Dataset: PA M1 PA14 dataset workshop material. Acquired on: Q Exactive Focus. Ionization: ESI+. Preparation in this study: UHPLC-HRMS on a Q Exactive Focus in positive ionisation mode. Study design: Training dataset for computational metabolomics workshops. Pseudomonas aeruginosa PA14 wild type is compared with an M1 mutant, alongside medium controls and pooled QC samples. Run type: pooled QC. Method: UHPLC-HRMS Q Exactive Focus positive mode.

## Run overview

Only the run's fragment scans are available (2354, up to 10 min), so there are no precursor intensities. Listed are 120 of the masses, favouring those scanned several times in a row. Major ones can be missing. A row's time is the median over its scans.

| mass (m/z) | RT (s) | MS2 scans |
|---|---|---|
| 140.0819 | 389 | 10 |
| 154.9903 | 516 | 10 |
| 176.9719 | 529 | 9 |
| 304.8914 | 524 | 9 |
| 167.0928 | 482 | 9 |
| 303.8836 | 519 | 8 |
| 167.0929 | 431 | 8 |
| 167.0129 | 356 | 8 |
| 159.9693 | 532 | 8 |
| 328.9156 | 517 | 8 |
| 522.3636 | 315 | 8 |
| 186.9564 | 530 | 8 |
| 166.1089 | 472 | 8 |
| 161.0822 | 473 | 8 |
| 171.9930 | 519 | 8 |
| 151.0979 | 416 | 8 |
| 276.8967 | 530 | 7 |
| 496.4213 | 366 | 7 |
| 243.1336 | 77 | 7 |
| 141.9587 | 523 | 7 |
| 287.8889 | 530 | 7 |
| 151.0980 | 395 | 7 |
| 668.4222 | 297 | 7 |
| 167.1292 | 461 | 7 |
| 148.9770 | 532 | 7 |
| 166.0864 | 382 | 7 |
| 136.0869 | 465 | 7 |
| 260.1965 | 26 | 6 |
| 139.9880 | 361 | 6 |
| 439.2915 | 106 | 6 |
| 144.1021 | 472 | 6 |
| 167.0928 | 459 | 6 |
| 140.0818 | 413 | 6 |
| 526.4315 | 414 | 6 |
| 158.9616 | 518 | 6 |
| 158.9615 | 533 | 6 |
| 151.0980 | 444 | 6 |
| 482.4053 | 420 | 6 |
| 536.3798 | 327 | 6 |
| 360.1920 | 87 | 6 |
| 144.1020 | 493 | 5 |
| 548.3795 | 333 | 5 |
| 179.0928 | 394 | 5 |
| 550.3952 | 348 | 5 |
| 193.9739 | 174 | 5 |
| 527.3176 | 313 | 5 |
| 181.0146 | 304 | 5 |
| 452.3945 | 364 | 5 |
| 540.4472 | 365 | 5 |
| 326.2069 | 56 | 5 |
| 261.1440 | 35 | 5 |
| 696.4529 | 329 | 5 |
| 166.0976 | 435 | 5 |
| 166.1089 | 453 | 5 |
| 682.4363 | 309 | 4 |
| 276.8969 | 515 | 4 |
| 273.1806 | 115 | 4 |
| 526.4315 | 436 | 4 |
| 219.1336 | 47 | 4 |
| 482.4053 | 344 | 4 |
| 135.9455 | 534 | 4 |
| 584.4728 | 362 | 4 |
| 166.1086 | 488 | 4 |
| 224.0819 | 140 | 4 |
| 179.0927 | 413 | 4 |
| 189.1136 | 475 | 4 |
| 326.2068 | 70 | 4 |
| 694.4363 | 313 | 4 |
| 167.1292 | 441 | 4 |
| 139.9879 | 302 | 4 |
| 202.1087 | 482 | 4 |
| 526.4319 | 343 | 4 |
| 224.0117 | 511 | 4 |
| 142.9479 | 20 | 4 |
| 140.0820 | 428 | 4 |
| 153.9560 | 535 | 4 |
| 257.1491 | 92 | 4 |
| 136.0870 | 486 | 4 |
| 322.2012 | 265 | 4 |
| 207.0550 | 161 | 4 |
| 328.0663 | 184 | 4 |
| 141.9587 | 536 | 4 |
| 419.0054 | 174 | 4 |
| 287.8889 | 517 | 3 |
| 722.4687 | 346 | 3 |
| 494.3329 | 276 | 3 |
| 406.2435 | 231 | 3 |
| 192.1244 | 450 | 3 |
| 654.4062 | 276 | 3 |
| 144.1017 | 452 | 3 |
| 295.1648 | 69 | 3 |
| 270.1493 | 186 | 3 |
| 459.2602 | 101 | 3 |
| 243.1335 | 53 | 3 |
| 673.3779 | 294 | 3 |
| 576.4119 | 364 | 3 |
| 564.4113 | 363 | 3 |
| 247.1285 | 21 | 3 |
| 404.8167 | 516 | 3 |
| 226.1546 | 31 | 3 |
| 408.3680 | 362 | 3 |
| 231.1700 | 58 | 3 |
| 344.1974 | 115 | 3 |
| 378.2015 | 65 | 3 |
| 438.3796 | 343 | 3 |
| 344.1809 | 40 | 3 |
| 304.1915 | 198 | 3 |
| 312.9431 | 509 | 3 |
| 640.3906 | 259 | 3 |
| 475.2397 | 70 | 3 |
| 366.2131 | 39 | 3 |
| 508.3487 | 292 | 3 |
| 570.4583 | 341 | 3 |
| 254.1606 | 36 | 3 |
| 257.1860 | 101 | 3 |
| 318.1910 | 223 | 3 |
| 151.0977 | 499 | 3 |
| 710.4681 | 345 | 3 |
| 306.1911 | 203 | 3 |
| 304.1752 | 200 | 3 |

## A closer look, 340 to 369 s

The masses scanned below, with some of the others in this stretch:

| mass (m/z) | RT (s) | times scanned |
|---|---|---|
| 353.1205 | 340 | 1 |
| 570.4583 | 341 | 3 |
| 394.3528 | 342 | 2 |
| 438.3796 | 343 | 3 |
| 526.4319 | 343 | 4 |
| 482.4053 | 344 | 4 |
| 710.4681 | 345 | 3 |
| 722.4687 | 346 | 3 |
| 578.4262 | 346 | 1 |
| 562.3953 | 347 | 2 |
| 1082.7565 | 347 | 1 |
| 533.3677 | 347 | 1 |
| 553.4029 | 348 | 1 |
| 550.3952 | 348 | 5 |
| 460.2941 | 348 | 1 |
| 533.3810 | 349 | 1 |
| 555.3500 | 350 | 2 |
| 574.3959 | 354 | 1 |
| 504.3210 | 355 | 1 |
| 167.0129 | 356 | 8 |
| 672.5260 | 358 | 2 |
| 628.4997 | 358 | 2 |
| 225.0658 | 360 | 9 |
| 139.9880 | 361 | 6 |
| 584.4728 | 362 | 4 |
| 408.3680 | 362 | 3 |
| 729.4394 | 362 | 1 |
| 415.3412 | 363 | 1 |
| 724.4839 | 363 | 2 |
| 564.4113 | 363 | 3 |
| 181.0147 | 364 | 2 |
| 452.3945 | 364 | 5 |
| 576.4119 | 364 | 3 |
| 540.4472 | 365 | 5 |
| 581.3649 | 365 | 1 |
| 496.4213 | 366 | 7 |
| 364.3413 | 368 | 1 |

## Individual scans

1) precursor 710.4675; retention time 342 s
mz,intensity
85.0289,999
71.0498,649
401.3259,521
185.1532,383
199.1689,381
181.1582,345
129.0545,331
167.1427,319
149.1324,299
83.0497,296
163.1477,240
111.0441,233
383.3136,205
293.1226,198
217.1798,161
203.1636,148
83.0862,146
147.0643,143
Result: C35H68NO13+; most likely C35H64O13 as [M+NH4]+. No structure assigned. Confidence 1.00.
Structure candidates for C35H64O13 [M+NH4]+, most likely first:
- CCCCCCCCCC(CC(=O)O)OC(=O)CC(CCCCCCCC)OC1OC(C)C(O)C(O)C1OC1OC(C)C(O)C(O)C1O (in silico): 0.08
- CCCCCCCCCC(CC(=O)OC(CCCCCCCC)CC(=O)O)OC1OC(C)C(O)C(O)C1OC1OC(C)C(O)C(O)C1O (in silico): 0.03
- something else: 0.89
Peaks:
- 401.3259: C23H45O5+
- 293.1226: C12H21O8+
- 217.1798: C12H25O3+
- 203.1636: C11H23O3+
- 199.1689: C12H23O2+
- 185.1532: C11H21O2+
- 181.1582: C12H21O+
- 167.1427: C11H19O+
- 163.1477: C12H19+
- 149.1324: C11H17+
- 147.0643: C6H11O4+
- 129.0545: C6H9O3+
- 111.0441: C6H7O2+
- 85.0289: C4H5O2+
- 83.0862: C6H11+
- 83.0497: C5H7O+
- 71.0498: C4H7O+

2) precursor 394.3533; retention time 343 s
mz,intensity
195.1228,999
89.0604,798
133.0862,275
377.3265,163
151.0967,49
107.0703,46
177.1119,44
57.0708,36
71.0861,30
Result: C21H48NO5+; most likely C21H44O5 as [M+NH4]+. No structure assigned. Confidence 0.97.
Peaks:
- 377.3265: C21H45O5+
- 195.1228: C8H19O5+
- 151.0967: C6H15O4+
- 107.0703: C4H11O3+

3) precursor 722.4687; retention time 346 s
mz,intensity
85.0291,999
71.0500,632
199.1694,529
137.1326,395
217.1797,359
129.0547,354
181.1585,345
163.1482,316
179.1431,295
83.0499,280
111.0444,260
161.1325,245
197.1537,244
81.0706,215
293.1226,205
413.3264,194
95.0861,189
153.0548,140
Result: C36H68NO13+; most likely C36H64O13 as [M+NH4]+. No structure assigned. Confidence 0.99.
Peaks:
- 413.3264: C24H45O5+
- 293.1226: C12H21O8+
- 217.1797: C12H25O3+
- 199.1694: C12H23O2+
- 197.1537: C12H21O2+
- 181.1585: C12H21O+
- 179.1431: C12H19O+
- 163.1482: C12H19+
- 161.1325: C12H17+
- 153.0548: C8H9O3+
- 137.1326: C10H17+
- 129.0547: C6H9O3+
- 111.0444: C6H7O2+
- 95.0861: C7H11+
- 85.0291: C4H5O2+
- 83.0499: C5H7O+
- 81.0706: C6H9+
- 71.0500: C4H7O+

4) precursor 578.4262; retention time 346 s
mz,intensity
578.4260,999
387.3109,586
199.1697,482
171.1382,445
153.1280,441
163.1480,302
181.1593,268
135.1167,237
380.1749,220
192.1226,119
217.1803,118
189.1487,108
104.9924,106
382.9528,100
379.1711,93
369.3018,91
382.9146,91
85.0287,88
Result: Formula candidates: C30H60NO9+, score 0.57. Under C30H60NO9+: peaks explained: 387.3109 C22H43O5+, 217.1803 C12H25O3+, 199.1697 C12H23O2+, 192.1226 C8H18NO4+, 189.1487 C10H21O3+, 181.1593 C12H21O+, 171.1382 C10H19O2+, 163.1480 C12H19+, 153.1280 C10H17O+, 135.1167 C10H15+, 85.0287 C4H5O2+.

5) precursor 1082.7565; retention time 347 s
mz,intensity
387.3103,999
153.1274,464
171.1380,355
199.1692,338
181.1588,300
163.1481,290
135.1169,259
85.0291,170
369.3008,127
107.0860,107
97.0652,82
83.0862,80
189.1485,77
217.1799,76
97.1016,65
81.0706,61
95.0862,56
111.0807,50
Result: C56H108NO18+; most likely C28H52O9 as [2M+NH4]+. No structure assigned. Confidence 0.92. Likely class: Fatty Acyls. This ion alone may not settle the call.
Peaks:
- 387.3103: C22H43O5+
- 369.3008: C22H41O4+
- 217.1799: C12H25O3+
- 199.1692: C12H23O2+
- 189.1485: C10H21O3+
- 181.1588: C12H21O+
- 171.1380: C10H19O2+
- 163.1481: C12H19+
- 153.1274: C10H17O+
- 135.1169: C10H15+
- 111.0807: C7H11O+
- 107.0860: C8H11+
- 97.1016: C7H13+
- 97.0652: C6H9O+
- 95.0862: C7H11+
- 85.0291: C4H5O2+
- 83.0862: C6H11+
- 81.0706: C6H9+

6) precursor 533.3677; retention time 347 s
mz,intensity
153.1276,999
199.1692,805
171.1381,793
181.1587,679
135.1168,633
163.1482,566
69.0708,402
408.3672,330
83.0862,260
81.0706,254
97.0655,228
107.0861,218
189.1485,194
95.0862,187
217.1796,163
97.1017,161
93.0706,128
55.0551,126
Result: Appears at about the same time as scan 5, and together they fit one molecule, C28H52O9, as [2M+NH4]+ there and [M+H]+ here. Tentatively CCCCCCCCCC(CC(=O)OC(CCCCCCC)CC(=O)O)OC1OC(C)C(O)C(O)C1O or a related isomer (C28H52O9, [M+H]+). Confidence 0.50. Likely class: Fatty Acyls.
Structure candidates for C28H52O9 [M+H]+, most likely first:
- CCCCCCCCCC(CC(=O)OC(CCCCCCC)CC(=O)O)OC1OC(C)C(O)C(O)C1O: 0.10
- CCCCCCCCCC(CC(=O)O)OC(=O)CC(CCCCCCC)OC1OC(C)C(O)C(O)C1O: 0.04
- something else: 0.86
Peaks:
- 217.1796: C12H25O3+
- 199.1692: C12H23O2+
- 189.1485: C10H21O3+
- 181.1587: C12H21O+
- 171.1381: C10H19O2+
- 163.1482: C12H19+
- 153.1276: C10H17O+
- 135.1168: C10H15+
- 107.0861: C8H11+
- 97.1017: C7H13+
- 97.0655: C6H9O+
- 95.0862: C7H11+
- 93.0706: C7H9+
- 83.0862: C6H11+
- 81.0706: C6H9+
- 69.0708: C5H9+
- 55.0551: C4H7+

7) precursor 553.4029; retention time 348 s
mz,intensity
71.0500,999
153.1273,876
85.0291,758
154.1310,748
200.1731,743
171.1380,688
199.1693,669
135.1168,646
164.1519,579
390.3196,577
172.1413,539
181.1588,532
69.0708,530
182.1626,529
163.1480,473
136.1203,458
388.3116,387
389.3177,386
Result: By mass alone: 171.1380 C10H19O2+, 163.1480 C12H19+, 153.1273 C10H17O+, 135.1168 C10H15+, 85.0291 C4H5O2+.

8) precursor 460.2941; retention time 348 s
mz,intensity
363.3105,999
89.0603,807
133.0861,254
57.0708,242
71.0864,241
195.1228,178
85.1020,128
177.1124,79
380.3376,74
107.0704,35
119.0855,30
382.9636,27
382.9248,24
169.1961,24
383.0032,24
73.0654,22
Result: Tentatively CCCCCCCCCCCCOCCOCCOCCOCCOS(=O)(=O)O or a related isomer (C20H42O8S, [M+NH4]+). Confidence 0.68. Likely class: Organic sulfuric acids and derivatives.
Peaks:
- 363.3105: C20H43O5+
- 195.1228: C8H19O5+
- 177.1124: C8H17O4+
- 133.0861: C6H13O3+
- 89.0603: C4H9O2+
- 85.1020: C6H13+
- 71.0864: C5H11+
- 57.0708: C4H9+

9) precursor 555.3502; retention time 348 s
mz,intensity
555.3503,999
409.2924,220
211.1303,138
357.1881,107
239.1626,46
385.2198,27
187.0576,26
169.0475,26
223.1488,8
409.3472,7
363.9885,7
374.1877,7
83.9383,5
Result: Elutes with scan 6, and the two masses fit one molecule, C28H52O9, as [M+H]+ there and [M+Na]+ here. From this scan alone: Tentatively CCCCCCCCCC(CC(=O)O)OC(=O)CC(CCCCCCC)OC1OC(C)C(O)C(O)C1O or a related isomer (C28H52O9, [M+Na]+). Confidence 0.52. Likely class: Fatty Acyls.
Structure candidates for C28H52O9 [M+Na]+, most likely first:
- CCCCCCCCCC(CC(=O)O)OC(=O)CC(CCCCCCC)OC1OC(C)C(O)C(O)C1O: 0.40
- CCCCCCCCCC(CC(=O)OC(CCCCCCC)CC(=O)O)OC1OC(C)C(O)C(O)C1O: 0.15
- something else: 0.45
Peaks:
- 555.3503: C28H52NaO9+ (precursor)
- 409.2924: C22H42NaO5+
- 385.2198: C18H34NaO7+
- 357.1881: C16H30NaO7+
- 239.1626: C12H24NaO3+
- 211.1303: C10H20NaO3+
- 187.0576: C6H12NaO5+
- 169.0475: C6H10NaO4+

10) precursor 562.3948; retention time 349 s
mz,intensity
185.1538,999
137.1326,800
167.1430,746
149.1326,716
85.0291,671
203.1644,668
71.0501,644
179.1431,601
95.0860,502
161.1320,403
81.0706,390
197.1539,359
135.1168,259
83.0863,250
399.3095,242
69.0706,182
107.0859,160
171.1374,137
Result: C29H56NO9+; most likely C29H52O9 as [M+NH4]+. No structure assigned. Confidence 1.00.
Peaks:
- 399.3095: C23H43O5+
- 203.1644: C11H23O3+
- 197.1539: C12H21O2+
- 185.1538: C11H21O2+
- 179.1431: C12H19O+
- 171.1374: C10H19O2+
- 167.1430: C11H19O+
- 161.1320: C12H17+
- 149.1326: C11H17+
- 137.1326: C10H17+
- 135.1168: C10H15+
- 107.0859: C8H11+
- 95.0860: C7H11+
- 85.0291: C4H5O2+
- 83.0863: C6H11+
- 81.0706: C6H9+
- 71.0501: C4H7O+
- 69.0706: C5H9+

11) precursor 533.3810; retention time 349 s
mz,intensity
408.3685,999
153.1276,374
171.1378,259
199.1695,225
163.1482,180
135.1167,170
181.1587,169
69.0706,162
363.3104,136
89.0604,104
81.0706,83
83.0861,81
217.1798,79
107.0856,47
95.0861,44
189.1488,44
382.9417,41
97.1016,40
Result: By mass alone: 163.1482 C12H19+, 153.1276 C10H17O+, 135.1167 C10H15+, 89.0604 C4H9O2+, 83.0861 C6H11+, 81.0706 C6H9+, 69.0706 C5H9+.

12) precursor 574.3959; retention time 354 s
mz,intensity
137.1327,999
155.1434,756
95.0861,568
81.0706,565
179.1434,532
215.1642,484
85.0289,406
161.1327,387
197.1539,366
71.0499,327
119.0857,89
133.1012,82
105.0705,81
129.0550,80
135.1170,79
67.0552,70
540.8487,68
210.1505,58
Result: By mass alone: 161.1327 C12H17+, 155.1434 C10H19O+, 137.1327 C10H17+, 135.1170 C10H15+, 133.1012 C10H13+, 129.0550 C6H9O3+, 119.0857 C9H11+, 105.0705 C8H9+, 95.0861 C7H11+, 85.0289 C4H5O2+, 81.0706 C6H9+, 71.0499 C4H7O+. Formula candidates: C30H56NO9+, score 0.30.

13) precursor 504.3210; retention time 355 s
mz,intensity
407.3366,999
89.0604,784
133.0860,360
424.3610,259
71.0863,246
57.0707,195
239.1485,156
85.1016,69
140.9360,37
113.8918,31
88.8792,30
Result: Likely C12-alkyl-5-ethoxy-sulfate, CCCCCCCCCCCCOCCOCCOCCOCCOCCOS(=O)(=O)O or a close isomer (C22H46O9S, [M+NH4]+). Confidence 0.71. Likely class: Organic sulfuric acids and derivatives.
Peaks:
- 407.3366: C22H47O6+
- 239.1485: C10H23O6+
- 133.0860: C6H13O3+
- 89.0604: C4H9O2+
- 85.1016: C6H13+
- 71.0863: C5H11+
- 57.0707: C4H9+

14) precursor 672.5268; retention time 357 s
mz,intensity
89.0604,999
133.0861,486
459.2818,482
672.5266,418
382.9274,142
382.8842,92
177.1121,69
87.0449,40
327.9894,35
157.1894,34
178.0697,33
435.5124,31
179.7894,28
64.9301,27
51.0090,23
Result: C34H74NO11+; most likely C34H70O11 as [M+NH4]+. No structure assigned. Confidence 0.90. Likely class: Organooxygen compounds.
Structure candidates for C34H70O11 [M+NH4]+, most likely first:
- CCCCCCCCCCCCCCOCCOCCOCCOCCOCCOCCOCCOCCOCCOCCO: 0.28
- CCCCCCCCCCCCC(C)OCCOCCOCCOCCOCCOCCOCCOCCOCCOCCO (in silico): 0.05
- something else: 0.67
Peaks:
- 672.5266: C34H74NO11+ (precursor)
- 459.2818: C20H43O11+
- 177.1121: C8H17O4+
- 133.0861: C6H13O3+
- 89.0604: C4H9O2+
- 87.0449: C4H7O2+

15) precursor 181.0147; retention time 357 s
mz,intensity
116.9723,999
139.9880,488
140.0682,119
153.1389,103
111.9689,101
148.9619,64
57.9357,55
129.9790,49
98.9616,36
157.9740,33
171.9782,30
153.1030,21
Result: Reads as inorganic or metal-containing ion. Confidence 0.80.

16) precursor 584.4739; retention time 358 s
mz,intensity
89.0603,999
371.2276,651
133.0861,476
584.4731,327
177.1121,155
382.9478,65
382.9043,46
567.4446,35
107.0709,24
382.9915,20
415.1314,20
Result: Tentatively CCCCCCCCCCCCCCOCCOCCOCCOCCOCCOCCOCCOCCO or a related isomer (C30H62O9, [M+NH4]+). Confidence 0.59. Likely class: Organooxygen compounds.
Peaks:
- 584.4731: C30H66NO9+ (precursor)
- 371.2276: C16H35O9+
- 177.1121: C8H17O4+
- 133.0861: C6H13O3+
- 89.0603: C4H9O2+

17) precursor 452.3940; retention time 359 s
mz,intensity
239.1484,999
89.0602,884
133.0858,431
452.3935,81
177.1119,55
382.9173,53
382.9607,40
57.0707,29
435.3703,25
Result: Likely CCCCCCCCCCCCCCOCCOCCOCCOCCOCCO or a close isomer (C24H50O6, [M+NH4]+). Confidence 0.75. Likely class: Organooxygen compounds.
Peaks:
- 452.3935: C24H54NO6+ (precursor)
- 239.1484: C10H23O6+

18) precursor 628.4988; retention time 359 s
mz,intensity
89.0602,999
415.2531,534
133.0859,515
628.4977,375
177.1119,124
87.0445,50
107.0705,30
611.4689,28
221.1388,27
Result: Tentatively CCCCCCCCCCCCCCOCCOCCOCCOCCOCCOCCOCCOCCOCCO or a related isomer (C32H66O10, [M+NH4]+). Confidence 0.65. Likely class: Organooxygen compounds.
Peaks:
- 628.4977: C32H70NO10+ (precursor)
- 415.2531: C18H39O10+
- 177.1119: C8H17O4+
- 133.0859: C6H13O3+
- 89.0602: C4H9O2+
- 87.0445: C4H7O2+

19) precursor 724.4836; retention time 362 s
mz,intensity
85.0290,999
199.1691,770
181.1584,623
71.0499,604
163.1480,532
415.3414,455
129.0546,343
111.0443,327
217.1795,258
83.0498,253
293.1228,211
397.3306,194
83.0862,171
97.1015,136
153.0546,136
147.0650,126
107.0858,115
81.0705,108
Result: Tentatively CCCCCCCCCC(CC(=O)O)OC(=O)CC(CCCCCCCCC)OC1OC(C)C(O)C(O)C1OC1OC(C)C(O)C(O)C1O or a related isomer (C36H66O13, [M+NH4]+). Confidence 0.52. Likely class: Fatty Acyls.
Structure candidates for C36H66O13 [M+NH4]+, most likely first:
- CCCCCCCCCC(CC(=O)O)OC(=O)CC(CCCCCCCCC)OC1OC(C)C(O)C(O)C1OC1OC(C)C(O)C(O)C1O: 0.23
- something else: 0.77
Peaks:
- 415.3414: C24H47O5+
- 397.3306: C24H45O4+
- 293.1228: C12H21O8+
- 217.1795: C12H25O3+
- 199.1691: C12H23O2+
- 181.1584: C12H21O+
- 163.1480: C12H19+
- 153.0546: C8H9O3+
- 147.0650: C6H11O4+
- 129.0546: C6H9O3+
- 111.0443: C6H7O2+
- 107.0858: C8H11+
- 97.1015: C7H13+
- 85.0290: C4H5O2+
- 83.0862: C6H11+
- 83.0498: C5H7O+
- 81.0705: C6H9+
- 71.0499: C4H7O+

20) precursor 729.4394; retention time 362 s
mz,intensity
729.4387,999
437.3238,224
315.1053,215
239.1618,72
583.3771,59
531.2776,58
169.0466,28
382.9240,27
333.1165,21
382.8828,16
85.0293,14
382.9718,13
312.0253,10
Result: Appears at about the same time as scan 19, and the two masses fit one molecule, C36H66O13, as [M+NH4]+ there and [M+Na]+ here. So this ion is probably C36H66NaO13+.
Structure candidates for C36H66O13 [M+Na]+, most likely first:
- CCCCCCCCCC(CC(=O)O)OC(=O)CC(CCCCCCCCC)OC1OC(C)C(O)C(O)C1OC1OC(C)C(O)C(O)C1O: 0.48
- something else: 0.52
Peaks:
- 729.4387: C36H66NaO13+ (precursor)
- 531.2776: C24H44NaO11+
- 437.3238: C24H46NaO5+
- 333.1165: C12H22NaO9+
- 315.1053: C12H20NaO8+
- 239.1618: C12H24NaO3+
- 169.0466: C6H10NaO4+
- 85.0293: C4H5O2+

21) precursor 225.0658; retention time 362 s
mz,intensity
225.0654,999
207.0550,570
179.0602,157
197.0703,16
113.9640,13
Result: Likely phenazine-1-carboxylic acid, O=C(O)c1cccc2nc3ccccc3nc12 (C13H8N2O2, [M+H]+). Confidence 0.90. Likely class: Diazanaphthalenes.
Structure candidates for C13H8N2O2 [M+H]+, most likely first:
- phenazine-1-carboxylic acid, O=C(O)c1cccc2nc3ccccc3nc12: 0.90
- something else: 0.10
Peaks:
- 225.0654: C13H9N2O2+ (precursor)
- 207.0550: C13H7N2O+
- 179.0602: C12H7N2+

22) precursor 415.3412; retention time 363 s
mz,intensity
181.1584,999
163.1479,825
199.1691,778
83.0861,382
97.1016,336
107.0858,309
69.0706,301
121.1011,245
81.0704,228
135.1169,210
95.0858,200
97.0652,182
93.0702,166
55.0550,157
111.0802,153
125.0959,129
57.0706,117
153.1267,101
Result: Composition C24H47O5+; not identified further. Confidence 0.95. Likely class: Fatty Acyls. May be an in-source fragment.
Peaks:
- 199.1691: C12H23O2+
- 181.1584: C12H21O+
- 163.1479: C12H19+
- 153.1267: C10H17O+
- 135.1169: C10H15+
- 125.0959: C8H13O+
- 121.1011: C9H13+
- 111.0802: C7H11O+
- 107.0858: C8H11+
- 97.1016: C7H13+
- 97.0652: C6H9O+
- 95.0858: C7H11+
- 93.0702: C7H9+
- 83.0861: C6H11+
- 81.0704: C6H9+
- 69.0706: C5H9+
- 57.0706: C4H9+
- 55.0550: C4H7+

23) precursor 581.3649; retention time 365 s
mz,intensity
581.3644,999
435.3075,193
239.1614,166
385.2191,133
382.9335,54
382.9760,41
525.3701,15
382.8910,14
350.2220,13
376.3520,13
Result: C30H54NaO9+; most likely C30H54O9 as [M+Na]+. No structure assigned. Confidence 0.92. Likely class: Fatty Acyls. A better scan would help confirm this.
Structure candidates for C30H54O9 [M+Na]+, most likely first:
- CCCCCCCC=CC(CC(=O)O)OC(=O)CC(CCCCCCCCC)OC1OC(C)C(O)C(O)C1O (in silico): 0.12
- CCCCCCC=CCCCC(CC(=O)OC(CCCCCCC)CC(=O)O)OC1OC(C)C(O)C(O)C1O: 0.05
- something else: 0.83
Peaks:
- 581.3644: C30H54NaO9+ (precursor)
- 435.3075: C24H44NaO5+
- 385.2191: C18H34NaO7+
- 239.1614: C12H24NaO3+

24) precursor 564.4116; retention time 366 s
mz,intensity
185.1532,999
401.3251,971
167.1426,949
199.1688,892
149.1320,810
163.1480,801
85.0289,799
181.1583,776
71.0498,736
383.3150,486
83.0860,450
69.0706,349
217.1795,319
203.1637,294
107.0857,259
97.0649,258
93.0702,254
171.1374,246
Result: C29H58NO9+; most likely C29H54O9 as [M+NH4]+. No structure assigned. Confidence 1.00. Likely class: Fatty Acyls.
Structure candidates for C29H54O9 [M+NH4]+, most likely first:
- CCCCCCCCCC(CC(=O)OC(CCCCCCCC)CC(=O)O)OC1OC(C)C(O)C(O)C1O (in silico): 0.07
- CCCCCCCCCC(CC(=O)O)OC(=O)CC(CCCCCCCC)OC1OC(C)C(O)C(O)C1O (in silico): 0.06
- something else: 0.87
Peaks:
- 401.3251: C23H45O5+
- 383.3150: C23H43O4+
- 217.1795: C12H25O3+
- 203.1637: C11H23O3+
- 199.1688: C12H23O2+
- 185.1532: C11H21O2+
- 181.1583: C12H21O+
- 171.1374: C10H19O2+
- 167.1426: C11H19O+
- 163.1480: C12H19+
- 149.1320: C11H17+
- 107.0857: C8H11+
- 97.0649: C6H9O+
- 93.0702: C7H9+
- 85.0289: C4H5O2+
- 83.0860: C6H11+
- 71.0498: C4H7O+
- 69.0706: C5H9+

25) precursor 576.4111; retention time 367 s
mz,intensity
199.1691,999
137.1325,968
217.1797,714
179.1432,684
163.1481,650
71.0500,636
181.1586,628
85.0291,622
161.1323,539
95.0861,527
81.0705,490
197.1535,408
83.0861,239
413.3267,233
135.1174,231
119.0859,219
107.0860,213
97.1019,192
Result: C30H58NO9+; most likely C30H54O9 as [M+NH4]+. No structure assigned. Confidence 0.99. Likely class: Fatty Acyls.
Peaks:
- 413.3267: C24H45O5+
- 217.1797: C12H25O3+
- 199.1691: C12H23O2+
- 197.1535: C12H21O2+
- 181.1586: C12H21O+
- 179.1432: C12H19O+
- 163.1481: C12H19+
- 161.1323: C12H17+
- 137.1325: C10H17+
- 135.1174: C10H15+
- 119.0859: C9H11+
- 107.0860: C8H11+
- 97.1019: C7H13+
- 95.0861: C7H11+
- 85.0291: C4H5O2+
- 83.0861: C6H11+
- 81.0705: C6H9+
- 71.0500: C4H7O+

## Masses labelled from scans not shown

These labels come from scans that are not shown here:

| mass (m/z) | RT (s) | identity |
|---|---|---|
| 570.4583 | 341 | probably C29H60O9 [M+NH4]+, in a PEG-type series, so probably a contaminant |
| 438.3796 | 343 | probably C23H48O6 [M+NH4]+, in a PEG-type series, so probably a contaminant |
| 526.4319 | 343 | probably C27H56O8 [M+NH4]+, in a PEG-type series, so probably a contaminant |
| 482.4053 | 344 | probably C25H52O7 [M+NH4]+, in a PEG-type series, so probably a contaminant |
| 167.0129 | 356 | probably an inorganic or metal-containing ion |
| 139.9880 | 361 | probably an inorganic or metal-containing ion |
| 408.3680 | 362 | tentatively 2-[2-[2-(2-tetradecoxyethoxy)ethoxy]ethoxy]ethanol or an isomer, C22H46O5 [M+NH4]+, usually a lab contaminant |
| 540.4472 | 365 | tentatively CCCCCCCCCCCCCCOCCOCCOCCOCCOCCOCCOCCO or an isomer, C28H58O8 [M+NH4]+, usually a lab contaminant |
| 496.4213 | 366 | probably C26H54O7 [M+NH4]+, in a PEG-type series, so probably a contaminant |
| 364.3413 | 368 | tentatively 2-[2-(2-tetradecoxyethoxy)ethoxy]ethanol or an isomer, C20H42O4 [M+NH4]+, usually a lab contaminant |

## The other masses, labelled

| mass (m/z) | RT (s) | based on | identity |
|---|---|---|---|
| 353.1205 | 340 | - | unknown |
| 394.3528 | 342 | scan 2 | probably C21H44O5 [M+NH4]+, in a PEG-type series, so probably a contaminant |
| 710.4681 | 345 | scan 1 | probably C35H64O13 [M+NH4]+ |
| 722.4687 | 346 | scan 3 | probably C36H64O13 [M+NH4]+ |
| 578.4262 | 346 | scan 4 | unknown |
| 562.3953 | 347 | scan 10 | probably C29H52O9 [M+NH4]+ |
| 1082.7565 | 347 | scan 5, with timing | probably [2M+NH4]+ of the molecule that gives 533.3677 (C28H52O9) |
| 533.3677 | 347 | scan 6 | tentatively CCCCCCCCCC(CC(=O)OC(CCCCCCC)CC(=O)O)OC1OC(C)C(O)C(O)C1O or an isomer, C28H52O9 [M+H]+ |
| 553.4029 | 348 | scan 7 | unknown |
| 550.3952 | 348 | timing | probably [M+NH4]+ of the molecule that gives 533.3677 (C28H52O9) |
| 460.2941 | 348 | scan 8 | tentatively CCCCCCCCCCCCOCCOCCOCCOCCOS(=O)(=O)O or an isomer, C20H42O8S [M+NH4]+, usually a lab contaminant |
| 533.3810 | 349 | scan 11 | unknown |
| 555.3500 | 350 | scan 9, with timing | tentatively CCCCCCCCCC(CC(=O)O)OC(=O)CC(CCCCCCC)OC1OC(C)C(O)C(O)C1O or an isomer, C28H52O9 [M+Na]+, though it may just be [M+Na]+ of the molecule that gives 533.3677 (C28H52O9) |
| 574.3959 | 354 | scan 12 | unknown |
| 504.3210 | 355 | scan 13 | likely C12-alkyl-5-ethoxy-sulfate or an isomer, C22H46O9S [M+NH4]+, usually a lab contaminant |
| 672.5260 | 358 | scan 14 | probably C34H70O11 [M+NH4]+, in a PEG-type series, so probably a contaminant |
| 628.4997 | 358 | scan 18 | tentatively CCCCCCCCCCCCCCOCCOCCOCCOCCOCCOCCOCCOCCOCCO or an isomer, C32H66O10 [M+NH4]+, usually a lab contaminant |
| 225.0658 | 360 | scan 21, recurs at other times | likely phenazine-1-carboxylic acid, C13H8N2O2 [M+H]+ (perhaps background, or a peak's tail) |
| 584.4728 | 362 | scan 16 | tentatively CCCCCCCCCCCCCCOCCOCCOCCOCCOCCOCCOCCOCCO or an isomer, C30H62O9 [M+NH4]+, usually a lab contaminant |
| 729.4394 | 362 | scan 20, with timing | probably [M+Na]+ of the molecule that gives 724.4839 (C36H66O13) |
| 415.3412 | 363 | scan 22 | C24H47O5+ |
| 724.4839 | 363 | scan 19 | tentatively CCCCCCCCCC(CC(=O)O)OC(=O)CC(CCCCCCCCC)OC1OC(C)C(O)C(O)C1OC1OC(C)C(O)C(O)C1O or an isomer, C36H66O13 [M+NH4]+ |
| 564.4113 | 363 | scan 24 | probably C29H54O9 [M+NH4]+ |
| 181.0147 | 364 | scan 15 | probably an inorganic or metal-containing ion |
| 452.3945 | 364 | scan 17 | likely CCCCCCCCCCCCCCOCCOCCOCCOCCOCCO or an isomer, C24H50O6 [M+NH4]+, usually a lab contaminant |
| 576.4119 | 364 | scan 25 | probably C30H54O9 [M+NH4]+ |
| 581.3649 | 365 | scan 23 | probably C30H54O9 [M+Na]+ |

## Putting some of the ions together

- At 347 s, 3 masses probably come from one molecule, tentatively CCCCCCCCCC(CC(=O)OC(CCCCCCC)CC(=O)O)OC1OC(C)C(O)C(O)C1O or an isomer (C28H52O9): 533.3677 [M+H]+, 550.3952 [M+NH4]+ and 1082.7565 [2M+NH4]+.
- At 363 s, 2 masses probably come from one molecule, tentatively CCCCCCCCCC(CC(=O)O)OC(=O)CC(CCCCCCCCC)OC1OC(C)C(O)C(O)C1OC1OC(C)C(O)C(O)C1O or an isomer (C36H66O13): 724.4839 [M+NH4]+ and 729.4394 [M+Na]+.